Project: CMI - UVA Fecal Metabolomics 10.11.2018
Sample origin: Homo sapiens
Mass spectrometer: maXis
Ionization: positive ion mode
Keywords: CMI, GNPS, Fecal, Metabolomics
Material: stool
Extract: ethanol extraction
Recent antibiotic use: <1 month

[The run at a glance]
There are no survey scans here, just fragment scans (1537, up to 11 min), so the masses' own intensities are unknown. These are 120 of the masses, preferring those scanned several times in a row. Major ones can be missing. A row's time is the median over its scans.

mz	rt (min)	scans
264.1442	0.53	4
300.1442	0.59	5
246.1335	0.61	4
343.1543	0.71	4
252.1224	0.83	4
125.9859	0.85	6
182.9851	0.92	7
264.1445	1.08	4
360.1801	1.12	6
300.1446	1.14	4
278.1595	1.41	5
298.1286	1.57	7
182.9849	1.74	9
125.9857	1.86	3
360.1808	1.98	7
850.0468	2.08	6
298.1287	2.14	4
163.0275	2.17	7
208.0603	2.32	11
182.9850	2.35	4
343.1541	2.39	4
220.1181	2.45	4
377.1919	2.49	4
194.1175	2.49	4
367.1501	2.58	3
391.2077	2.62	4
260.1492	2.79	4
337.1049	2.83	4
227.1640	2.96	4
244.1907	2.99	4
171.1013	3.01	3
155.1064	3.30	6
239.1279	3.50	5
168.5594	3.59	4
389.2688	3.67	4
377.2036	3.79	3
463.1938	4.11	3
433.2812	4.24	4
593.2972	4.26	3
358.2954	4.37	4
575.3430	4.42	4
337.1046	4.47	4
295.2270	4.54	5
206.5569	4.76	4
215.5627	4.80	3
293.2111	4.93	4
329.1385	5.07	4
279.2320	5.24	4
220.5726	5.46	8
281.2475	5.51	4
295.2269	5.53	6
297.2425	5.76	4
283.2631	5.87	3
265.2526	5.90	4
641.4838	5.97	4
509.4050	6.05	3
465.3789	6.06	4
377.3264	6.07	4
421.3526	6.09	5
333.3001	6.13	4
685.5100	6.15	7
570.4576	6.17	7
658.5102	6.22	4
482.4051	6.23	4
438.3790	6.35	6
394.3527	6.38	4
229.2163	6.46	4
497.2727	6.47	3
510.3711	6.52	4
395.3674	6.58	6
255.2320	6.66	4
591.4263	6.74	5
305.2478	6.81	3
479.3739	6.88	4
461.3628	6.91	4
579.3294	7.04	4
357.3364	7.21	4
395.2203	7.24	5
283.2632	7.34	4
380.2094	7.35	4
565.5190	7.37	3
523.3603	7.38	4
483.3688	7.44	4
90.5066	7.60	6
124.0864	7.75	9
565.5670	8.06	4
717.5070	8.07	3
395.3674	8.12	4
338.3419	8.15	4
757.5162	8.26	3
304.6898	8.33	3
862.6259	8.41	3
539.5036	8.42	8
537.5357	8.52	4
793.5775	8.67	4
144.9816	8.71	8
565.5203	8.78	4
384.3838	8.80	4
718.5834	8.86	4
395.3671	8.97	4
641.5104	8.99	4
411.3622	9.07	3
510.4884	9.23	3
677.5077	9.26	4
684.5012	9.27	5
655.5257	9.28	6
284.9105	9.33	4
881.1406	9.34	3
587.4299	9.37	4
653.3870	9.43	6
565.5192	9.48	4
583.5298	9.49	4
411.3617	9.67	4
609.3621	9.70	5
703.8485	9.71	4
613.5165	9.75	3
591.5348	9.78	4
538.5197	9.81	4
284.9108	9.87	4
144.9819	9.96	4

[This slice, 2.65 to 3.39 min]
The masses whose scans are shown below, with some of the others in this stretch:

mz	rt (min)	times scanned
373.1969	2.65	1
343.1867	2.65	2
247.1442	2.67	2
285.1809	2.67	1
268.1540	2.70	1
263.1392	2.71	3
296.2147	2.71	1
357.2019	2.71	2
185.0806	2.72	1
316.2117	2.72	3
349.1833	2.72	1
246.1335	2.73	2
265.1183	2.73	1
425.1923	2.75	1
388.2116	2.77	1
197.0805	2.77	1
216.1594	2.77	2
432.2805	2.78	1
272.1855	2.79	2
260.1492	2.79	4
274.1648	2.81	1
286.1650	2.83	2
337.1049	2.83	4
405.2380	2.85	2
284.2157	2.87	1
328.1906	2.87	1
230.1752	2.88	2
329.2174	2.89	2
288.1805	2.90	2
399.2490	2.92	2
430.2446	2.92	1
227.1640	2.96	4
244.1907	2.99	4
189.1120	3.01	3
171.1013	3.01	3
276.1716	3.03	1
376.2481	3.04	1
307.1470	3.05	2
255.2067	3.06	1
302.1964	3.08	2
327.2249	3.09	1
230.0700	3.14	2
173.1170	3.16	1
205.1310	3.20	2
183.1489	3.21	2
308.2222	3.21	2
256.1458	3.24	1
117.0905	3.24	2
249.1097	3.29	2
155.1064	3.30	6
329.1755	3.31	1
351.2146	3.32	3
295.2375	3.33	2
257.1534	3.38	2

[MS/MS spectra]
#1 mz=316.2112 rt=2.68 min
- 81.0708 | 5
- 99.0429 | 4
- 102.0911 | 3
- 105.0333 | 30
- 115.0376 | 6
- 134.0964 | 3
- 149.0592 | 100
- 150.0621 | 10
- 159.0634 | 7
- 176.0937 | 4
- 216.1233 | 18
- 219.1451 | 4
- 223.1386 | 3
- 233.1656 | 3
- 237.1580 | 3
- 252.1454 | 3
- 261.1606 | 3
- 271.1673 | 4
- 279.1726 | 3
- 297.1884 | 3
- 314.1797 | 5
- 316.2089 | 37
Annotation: Ion formula probably C16H30NO5+. A better scan would help confirm this.
Peaks:
  105.0333: C7H5O+
  149.0592: C9H9O2+
  216.1233: C10H18NO4+
  316.2089: C16H30NO5+ (precursor)
Ranked candidates:
  COC(=O)CCC(=O)OCCN1C(C)(C)CC(O)CC1(C)C as [M+H]+, p=32%
  CCCCCC(=O)CCC1C(O)CC(=O)C1CCC(=O)O as [M+NH4]+, p=4%
  C=C(CC(=O)OC)OOCCN1C(C)(C)CC(O)CC1(C)C as [M+H]+, p=3%
  COC(=O)CCC(=O)OCCN1C(C)(C)CCC(O)C1(C)C as [M+H]+, p=3%
  not listed, p=58%

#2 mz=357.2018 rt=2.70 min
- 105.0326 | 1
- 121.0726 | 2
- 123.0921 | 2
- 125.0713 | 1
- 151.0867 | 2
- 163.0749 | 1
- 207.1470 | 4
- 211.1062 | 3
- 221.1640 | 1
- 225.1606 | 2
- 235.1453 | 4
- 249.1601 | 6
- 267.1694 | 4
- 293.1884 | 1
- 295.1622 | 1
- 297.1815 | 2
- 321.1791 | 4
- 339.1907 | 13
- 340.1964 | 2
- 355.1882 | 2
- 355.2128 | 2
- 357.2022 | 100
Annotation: Ion formula probably C17H29N2O6+. Another ion of the same compound would help confirm this.
Peaks:
  105.0326: C7H5O+
  123.0921: C7H11N2+
  125.0713: C6H9N2O+
  151.0867: C8H11N2O+
  163.0749: C10H11O2+
  211.1062: C10H15N2O3+
  221.1640: C13H21N2O+
  249.1601: C14H21N2O2+
  267.1694: C14H23N2O3+ (C3H6O3 lost)
  297.1815: C15H25N2O4+ (C2H4O2 lost)
  321.1791: C17H25N2O4+ (2 H2O lost)
  339.1907: C17H27N2O5+ (H2O lost)
  357.2022: C17H29N2O6+ (precursor)

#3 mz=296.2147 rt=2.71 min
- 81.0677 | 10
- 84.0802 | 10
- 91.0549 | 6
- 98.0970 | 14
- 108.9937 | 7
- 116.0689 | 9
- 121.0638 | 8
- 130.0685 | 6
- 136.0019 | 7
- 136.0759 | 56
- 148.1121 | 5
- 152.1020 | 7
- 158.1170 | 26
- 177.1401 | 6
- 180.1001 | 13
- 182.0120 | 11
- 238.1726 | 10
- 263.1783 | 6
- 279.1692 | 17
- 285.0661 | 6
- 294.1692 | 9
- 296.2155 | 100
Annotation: By mass alone: 148.1121 C10H14N+, 98.0970 C6H12N+, 84.0802 C5H10N+.

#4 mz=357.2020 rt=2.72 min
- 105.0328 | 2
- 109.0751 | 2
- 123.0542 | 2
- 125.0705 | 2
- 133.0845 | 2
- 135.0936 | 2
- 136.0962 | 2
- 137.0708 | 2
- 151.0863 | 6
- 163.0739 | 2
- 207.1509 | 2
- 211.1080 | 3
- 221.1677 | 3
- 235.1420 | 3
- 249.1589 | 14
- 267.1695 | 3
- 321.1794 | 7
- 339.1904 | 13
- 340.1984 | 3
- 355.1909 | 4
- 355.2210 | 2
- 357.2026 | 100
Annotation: Ion formula probably C17H29N2O6+. Another ion of the same compound would help confirm this.
Peaks:
  105.0328: C7H5O+
  109.0751: C6H9N2+
  123.0542: C6H7N2O+
  125.0705: C6H9N2O+
  136.0962: C5H14NO3+
  137.0708: C7H9N2O+
  151.0863: C8H11N2O+
  211.1080: C10H15N2O3+
  249.1589: C14H21N2O2+
  267.1695: C14H23N2O3+ (C3H6O3 lost)
  321.1794: C17H25N2O4+ (2 H2O lost)
  339.1904: C17H27N2O5+ (H2O lost)
  340.1984: C17H28N2O5+•
  357.2026: C17H29N2O6+ (precursor)

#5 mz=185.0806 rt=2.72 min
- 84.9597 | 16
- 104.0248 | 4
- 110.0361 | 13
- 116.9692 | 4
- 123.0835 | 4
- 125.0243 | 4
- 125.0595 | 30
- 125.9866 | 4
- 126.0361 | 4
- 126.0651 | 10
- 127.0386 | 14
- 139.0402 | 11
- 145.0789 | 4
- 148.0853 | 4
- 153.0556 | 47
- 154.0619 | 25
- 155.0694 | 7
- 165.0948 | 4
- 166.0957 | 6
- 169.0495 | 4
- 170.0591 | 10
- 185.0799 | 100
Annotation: Ion formula C9H13O4+; adduct and structure open.

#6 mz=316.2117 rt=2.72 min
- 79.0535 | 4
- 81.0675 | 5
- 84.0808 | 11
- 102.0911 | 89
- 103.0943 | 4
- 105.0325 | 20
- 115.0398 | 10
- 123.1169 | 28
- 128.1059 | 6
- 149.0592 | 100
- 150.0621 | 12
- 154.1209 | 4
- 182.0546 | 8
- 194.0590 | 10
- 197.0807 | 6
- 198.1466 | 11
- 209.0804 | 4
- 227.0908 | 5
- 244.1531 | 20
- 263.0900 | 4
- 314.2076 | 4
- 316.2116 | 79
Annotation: Ion formula probably C16H30NO5+. A better scan would help confirm this.
Peaks:
  79.0535: C6H7+
  84.0808: C5H10N+
  102.0911: C5H12NO+
  105.0325: C7H5O+
  123.1169: C9H15+
  128.1059: C7H14NO+
  149.0592: C9H9O2+
  244.1531: C12H22NO4+ (C4H8O lost)
Ranked candidates:
  COC(=O)CCC(=O)OCCN1C(C)(C)CC(O)CC1(C)C as [M+H]+, p=32%
  CCCCCC(=O)CCC1C(O)CC(=O)C1CCC(=O)O as [M+NH4]+, p=4%
  C=C(CC(=O)OC)OOCCN1C(C)(C)CC(O)CC1(C)C as [M+H]+, p=3%
  COC(=O)CCC(=O)OCCN1C(C)(C)CCC(O)C1(C)C as [M+H]+, p=3%
  not listed, p=58%

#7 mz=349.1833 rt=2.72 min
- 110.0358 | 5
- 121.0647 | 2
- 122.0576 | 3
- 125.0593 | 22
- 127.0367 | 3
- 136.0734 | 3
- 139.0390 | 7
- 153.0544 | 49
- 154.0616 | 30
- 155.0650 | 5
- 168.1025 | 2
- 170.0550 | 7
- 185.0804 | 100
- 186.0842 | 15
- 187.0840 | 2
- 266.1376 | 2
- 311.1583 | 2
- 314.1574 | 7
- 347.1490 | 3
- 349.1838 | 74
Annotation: Likely heptaethylene glycol, OCCOCCOCCOCCOCCOCCOCCO or a close isomer (C14H30O8, [M+Na]+). Another ion of the same compound would help confirm this.
Peaks:
  125.0593: C7H9O2+
  139.0390: C7H7O3+
  153.0544: C8H9O3+
  154.0616: C8H10O3+•
  185.0804: C9H13O4+
  349.1838: C14H30NaO8+ (precursor)

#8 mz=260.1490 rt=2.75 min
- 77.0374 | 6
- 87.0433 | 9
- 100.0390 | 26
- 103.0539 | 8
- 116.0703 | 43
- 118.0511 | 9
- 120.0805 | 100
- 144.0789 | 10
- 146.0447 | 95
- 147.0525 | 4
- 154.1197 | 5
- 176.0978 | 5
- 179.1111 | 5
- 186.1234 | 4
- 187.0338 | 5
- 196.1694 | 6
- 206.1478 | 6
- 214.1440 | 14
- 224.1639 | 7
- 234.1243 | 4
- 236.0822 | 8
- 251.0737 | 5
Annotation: Ion C12H22NO5+, likely [M+H]+ of C12H21NO5; structure open. Class: Carboxylic acids and derivatives.
Peaks:
  87.0433: C4H7O2+
  100.0390: C4H6NO2+
  103.0539: C8H7+
  116.0703: C5H10NO2+
  120.0805: C8H10N+
  146.0447: C5H8NO4+
  214.1440: C11H20NO3+ (CH2O2 lost)

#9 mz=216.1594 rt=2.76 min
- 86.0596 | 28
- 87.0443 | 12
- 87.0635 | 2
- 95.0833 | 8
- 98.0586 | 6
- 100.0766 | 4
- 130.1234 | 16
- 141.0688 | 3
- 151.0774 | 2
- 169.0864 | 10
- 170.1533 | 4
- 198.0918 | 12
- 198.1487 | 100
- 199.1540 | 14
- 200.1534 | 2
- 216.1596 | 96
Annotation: Ion formula C11H22NO3+; adduct and structure open. A better scan would help confirm this.
Peaks:
  86.0596: C4H8NO+
  87.0443: C4H7O2+
  170.1533: C10H20NO+ (CH2O2 lost)
  198.1487: C11H20NO2+ (H2O lost)
  216.1596: C11H22NO3+ (precursor)

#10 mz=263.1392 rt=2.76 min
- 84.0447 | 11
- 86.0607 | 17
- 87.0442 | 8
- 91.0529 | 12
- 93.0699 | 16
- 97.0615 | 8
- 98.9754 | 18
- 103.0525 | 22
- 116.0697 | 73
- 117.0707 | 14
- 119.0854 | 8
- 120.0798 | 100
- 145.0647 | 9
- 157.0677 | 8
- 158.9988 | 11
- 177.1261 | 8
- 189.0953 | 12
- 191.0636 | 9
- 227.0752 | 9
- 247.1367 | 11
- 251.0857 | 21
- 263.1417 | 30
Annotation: Ion C14H19N2O3+, likely [M+H]+ of C14H18N2O3; structure open. Class: Carboxylic acids and derivatives.
Peaks:
  84.0447: C4H6NO+
  86.0607: C4H8NO+
  87.0442: C4H7O2+
  93.0699: C7H9+
  116.0697: C5H10NO2+
  119.0854: C9H11+
  120.0798: C8H10N+
  145.0647: C10H9O+
  177.1261: C12H17O+ (C2H2N2O2 lost)

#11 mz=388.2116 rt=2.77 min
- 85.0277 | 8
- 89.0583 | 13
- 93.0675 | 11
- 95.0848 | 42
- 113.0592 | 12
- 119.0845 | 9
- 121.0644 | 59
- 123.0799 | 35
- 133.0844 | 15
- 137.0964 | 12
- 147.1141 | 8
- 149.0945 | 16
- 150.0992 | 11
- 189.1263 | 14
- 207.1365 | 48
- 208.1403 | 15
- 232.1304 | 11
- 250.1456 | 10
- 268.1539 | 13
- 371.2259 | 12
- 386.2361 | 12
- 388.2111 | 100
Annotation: Ion formula probably C22H30NO5+.
Peaks:
  85.0277: C4H5O2+
  95.0848: C7H11+
  113.0592: C6H9O2+
  119.0845: C9H11+
  121.0644: C8H9O+
  123.0799: C8H11O+
  137.0964: C9H13O+
  189.1263: C13H17O+
  207.1365: C13H19O2+
  268.1539: C14H22NO4+
  388.2111: C22H30NO5+ (precursor)
Ranked candidates for C22H29NO5 [M+H]+:
  tirandamycin C, CC(C=CC(O)=C1C(=O)CNC1=O)=CC(C)C1OC2(C)OC(CC=C2C)C1C, p=15%
  not listed, p=85%

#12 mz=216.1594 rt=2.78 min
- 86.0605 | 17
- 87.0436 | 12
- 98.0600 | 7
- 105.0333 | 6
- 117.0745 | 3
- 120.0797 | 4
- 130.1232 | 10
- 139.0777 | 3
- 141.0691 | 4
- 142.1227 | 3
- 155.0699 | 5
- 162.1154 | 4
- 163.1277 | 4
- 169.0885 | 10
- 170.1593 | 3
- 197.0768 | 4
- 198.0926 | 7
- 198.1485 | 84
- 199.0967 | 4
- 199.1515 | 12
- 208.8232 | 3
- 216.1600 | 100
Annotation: Ion C11H22NO3+, likely [M+H]+ of C11H21NO3; structure open. A better scan would help confirm this.
Peaks:
  86.0605: C4H8NO+
  87.0436: C4H7O2+
  98.0600: C5H8NO+
  105.0333: C7H5O+
  120.0797: C8H10N+
  130.1232: C7H16NO+ (C4H6O2 lost)
  198.1485: C11H20NO2+ (H2O lost)
  216.1600: C11H22NO3+ (precursor)

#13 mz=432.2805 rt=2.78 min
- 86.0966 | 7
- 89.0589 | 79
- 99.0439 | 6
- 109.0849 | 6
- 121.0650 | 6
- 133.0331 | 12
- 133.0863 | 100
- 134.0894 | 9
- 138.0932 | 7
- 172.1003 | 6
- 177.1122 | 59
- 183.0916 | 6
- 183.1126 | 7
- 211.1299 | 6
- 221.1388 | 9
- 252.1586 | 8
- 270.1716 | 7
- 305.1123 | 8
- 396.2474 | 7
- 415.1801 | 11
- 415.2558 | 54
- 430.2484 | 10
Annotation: Ion formula probably C18H42NO10+.
Peaks:
  86.0966: C5H12N+
  89.0589: C4H9O2+
  99.0439: C5H7O2+
  121.0650: C8H9O+
  133.0863: C6H13O3+
  177.1122: C8H17O4+
  221.1388: C10H21O5+

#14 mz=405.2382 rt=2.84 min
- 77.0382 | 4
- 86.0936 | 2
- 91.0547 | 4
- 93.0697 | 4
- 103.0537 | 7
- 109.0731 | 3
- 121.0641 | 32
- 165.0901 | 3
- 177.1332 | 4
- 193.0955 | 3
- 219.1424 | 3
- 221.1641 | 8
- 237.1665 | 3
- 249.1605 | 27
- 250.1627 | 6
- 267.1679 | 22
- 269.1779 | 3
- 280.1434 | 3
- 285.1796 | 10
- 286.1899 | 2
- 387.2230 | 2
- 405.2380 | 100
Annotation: Ion formula probably C22H33N2O5+. Another ion of the same compound would help confirm this.
Peaks:
  77.0382: C6H5+
  91.0547: C7H7+
  93.0697: C7H9+
  103.0537: C8H7+
  121.0641: C8H9O+
  165.0901: C10H13O2+
  221.1641: C13H21N2O+
  285.1796: C14H25N2O4+
  405.2380: C22H33N2O5+ (precursor)

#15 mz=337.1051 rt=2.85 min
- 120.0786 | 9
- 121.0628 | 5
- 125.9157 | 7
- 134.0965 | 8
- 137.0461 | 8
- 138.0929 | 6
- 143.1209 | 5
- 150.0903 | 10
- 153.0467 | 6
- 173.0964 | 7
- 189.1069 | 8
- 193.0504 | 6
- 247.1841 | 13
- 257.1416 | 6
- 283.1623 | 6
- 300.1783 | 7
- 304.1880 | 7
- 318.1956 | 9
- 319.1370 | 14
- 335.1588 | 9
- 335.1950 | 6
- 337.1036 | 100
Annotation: Ion formula probably C18H18NaO5+. Another ion of the same compound would help confirm this.

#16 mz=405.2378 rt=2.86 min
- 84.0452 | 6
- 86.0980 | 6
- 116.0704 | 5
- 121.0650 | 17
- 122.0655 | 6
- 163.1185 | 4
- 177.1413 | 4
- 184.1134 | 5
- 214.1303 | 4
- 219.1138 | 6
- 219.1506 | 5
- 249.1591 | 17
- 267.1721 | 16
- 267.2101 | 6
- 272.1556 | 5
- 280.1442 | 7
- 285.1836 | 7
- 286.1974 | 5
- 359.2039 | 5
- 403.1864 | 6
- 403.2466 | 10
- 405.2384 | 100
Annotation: By mass alone: 121.0650 C8H9O+, 116.0704 C5H10NO2+.

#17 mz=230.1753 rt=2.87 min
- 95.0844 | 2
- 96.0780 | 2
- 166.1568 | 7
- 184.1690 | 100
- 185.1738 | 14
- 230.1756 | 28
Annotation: Ion C12H24NO3+, likely [M+H]+ of C12H23NO3; structure open. Class: Carboxylic acids and derivatives. A better scan would help confirm this.
Peaks:
  184.1690: C11H22NO+ (CH2O2 lost)
  230.1756: C12H24NO3+ (precursor)

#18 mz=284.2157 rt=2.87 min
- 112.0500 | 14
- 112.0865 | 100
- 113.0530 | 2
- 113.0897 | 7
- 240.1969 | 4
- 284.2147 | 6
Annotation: By mass alone: 112.0865 C5H10N3+. Tentative formulas, best first: C15H30N3S+ 0.35.

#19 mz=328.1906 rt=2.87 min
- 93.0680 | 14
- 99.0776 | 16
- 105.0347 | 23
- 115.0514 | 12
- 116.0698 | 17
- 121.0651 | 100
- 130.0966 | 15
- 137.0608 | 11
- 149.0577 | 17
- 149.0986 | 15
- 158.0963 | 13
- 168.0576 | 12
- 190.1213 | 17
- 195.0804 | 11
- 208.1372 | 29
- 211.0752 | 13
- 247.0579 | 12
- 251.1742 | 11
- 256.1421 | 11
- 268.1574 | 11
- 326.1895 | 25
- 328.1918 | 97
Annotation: Ion formula C20H26NO3+; adduct and structure open.

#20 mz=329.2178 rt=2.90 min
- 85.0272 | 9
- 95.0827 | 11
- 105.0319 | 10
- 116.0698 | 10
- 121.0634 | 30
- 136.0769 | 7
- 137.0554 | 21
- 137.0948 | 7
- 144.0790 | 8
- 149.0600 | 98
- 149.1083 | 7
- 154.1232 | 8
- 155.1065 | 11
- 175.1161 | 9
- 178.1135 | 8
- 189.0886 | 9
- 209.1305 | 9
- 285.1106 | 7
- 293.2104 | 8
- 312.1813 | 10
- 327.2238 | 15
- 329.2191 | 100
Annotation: Ion C15H29N4O4+, likely [M+H]+ of C15H28N4O4; structure open. Class: Carboxylic acids and derivatives. A better scan would help confirm this.
Peaks:
  105.0319: C5H3N3+•
  116.0698: C5H10NO2+
  121.0634: C6H7N3+•
  137.0554: C3H9N2O4+
  137.0948: C9H13O+
  149.0600: C9H9O2+
  154.1232: C9H16NO+
  155.1065: C9H15O2+
  329.2191: C15H29N4O4+ (precursor)

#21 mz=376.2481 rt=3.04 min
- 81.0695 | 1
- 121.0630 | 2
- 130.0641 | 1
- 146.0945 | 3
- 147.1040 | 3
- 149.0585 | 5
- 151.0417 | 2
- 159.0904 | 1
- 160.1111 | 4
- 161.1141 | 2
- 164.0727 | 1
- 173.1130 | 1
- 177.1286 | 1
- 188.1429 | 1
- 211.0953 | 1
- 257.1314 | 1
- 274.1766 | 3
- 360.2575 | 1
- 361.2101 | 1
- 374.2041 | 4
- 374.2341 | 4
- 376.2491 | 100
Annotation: Ion formula probably C22H34NO4+.

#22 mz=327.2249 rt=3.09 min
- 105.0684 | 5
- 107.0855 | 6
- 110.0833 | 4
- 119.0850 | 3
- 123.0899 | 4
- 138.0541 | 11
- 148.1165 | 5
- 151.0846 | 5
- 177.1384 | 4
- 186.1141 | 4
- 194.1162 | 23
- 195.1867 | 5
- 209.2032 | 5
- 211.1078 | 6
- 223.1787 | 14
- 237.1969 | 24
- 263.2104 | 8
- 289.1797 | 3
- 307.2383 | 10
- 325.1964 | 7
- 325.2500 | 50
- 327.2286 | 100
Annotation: By mass alone: 119.0850 C9H11+, 107.0855 C8H11+.

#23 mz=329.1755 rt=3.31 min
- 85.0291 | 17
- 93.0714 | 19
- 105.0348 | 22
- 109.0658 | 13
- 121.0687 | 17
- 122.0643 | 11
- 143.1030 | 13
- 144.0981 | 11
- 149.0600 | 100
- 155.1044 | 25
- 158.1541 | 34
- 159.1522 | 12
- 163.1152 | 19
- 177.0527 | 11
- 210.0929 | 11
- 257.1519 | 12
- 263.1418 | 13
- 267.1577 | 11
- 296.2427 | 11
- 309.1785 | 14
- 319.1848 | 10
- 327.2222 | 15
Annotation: Ion formula C20H25O4+; adduct and structure open. A better scan would help confirm this. Some main peaks are unassigned, so the spectrum may be mixed.

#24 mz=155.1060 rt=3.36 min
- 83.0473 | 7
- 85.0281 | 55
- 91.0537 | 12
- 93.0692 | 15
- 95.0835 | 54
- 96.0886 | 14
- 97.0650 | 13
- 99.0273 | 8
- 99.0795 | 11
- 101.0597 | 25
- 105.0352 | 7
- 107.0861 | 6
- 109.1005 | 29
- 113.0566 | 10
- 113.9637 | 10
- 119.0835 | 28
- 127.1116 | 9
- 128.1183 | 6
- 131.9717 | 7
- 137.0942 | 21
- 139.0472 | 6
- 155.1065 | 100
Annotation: Ion formula C9H15O2+; adduct and structure open.

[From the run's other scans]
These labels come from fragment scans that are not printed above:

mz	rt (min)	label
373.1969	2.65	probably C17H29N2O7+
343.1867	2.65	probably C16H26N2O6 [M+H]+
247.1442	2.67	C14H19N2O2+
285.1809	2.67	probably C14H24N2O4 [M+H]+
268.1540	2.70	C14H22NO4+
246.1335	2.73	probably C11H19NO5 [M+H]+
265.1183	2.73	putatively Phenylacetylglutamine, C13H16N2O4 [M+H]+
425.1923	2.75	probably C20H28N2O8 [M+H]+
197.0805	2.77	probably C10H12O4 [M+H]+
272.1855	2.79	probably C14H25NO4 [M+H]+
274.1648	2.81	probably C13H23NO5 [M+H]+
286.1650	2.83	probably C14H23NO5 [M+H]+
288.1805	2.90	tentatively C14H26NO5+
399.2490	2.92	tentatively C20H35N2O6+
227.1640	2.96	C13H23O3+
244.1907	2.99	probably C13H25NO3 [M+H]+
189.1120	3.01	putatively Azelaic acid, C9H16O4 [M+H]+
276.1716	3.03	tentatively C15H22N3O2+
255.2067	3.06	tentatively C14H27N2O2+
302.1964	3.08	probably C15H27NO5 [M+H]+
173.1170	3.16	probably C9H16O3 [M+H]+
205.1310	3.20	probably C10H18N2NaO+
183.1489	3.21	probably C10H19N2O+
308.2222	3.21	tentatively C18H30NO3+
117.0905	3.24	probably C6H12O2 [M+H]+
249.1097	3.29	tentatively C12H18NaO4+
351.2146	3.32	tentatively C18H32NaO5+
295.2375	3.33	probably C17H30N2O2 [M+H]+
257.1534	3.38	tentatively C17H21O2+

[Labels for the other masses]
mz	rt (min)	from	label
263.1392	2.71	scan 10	probably C14H18N2O3 [M+H]+
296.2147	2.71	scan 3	unassigned
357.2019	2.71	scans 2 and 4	tentatively C17H29N2O6+
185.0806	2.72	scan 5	probably C9H13O4+
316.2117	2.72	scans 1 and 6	tentatively C16H30NO5+
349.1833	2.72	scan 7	likely heptaethylene glycol or an isomer, C14H30O8 [M+Na]+, usually a lab contaminant
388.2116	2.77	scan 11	tentatively C22H30NO5+
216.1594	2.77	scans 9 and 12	probably C11H21NO3 [M+H]+
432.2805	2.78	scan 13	tentatively C18H42NO10+
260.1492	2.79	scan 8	probably C12H21NO5 [M+H]+
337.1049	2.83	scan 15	tentatively C18H18NaO5+
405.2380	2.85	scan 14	tentatively C22H33N2O5+
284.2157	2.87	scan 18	unassigned
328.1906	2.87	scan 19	probably C20H26NO3+
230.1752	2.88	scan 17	probably C12H23NO3 [M+H]+
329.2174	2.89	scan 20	probably C15H28N4O4 [M+H]+
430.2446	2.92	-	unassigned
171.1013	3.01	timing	probably [M+H-H2O]+ of the molecule that gives 189.1120 (putatively Azelaic acid)
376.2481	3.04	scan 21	tentatively C22H34NO4+
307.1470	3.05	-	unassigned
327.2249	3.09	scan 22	unassigned
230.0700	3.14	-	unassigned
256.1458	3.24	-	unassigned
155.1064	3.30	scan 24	probably C9H15O2+
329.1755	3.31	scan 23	probably C20H25O4+ (the spectrum may be mixed)

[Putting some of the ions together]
- At 3.01 min, 2 masses probably come from one molecule, putatively Azelaic acid (C9H16O4): 189.1120 [M+H]+ and 171.1013 [M+H-H2O]+.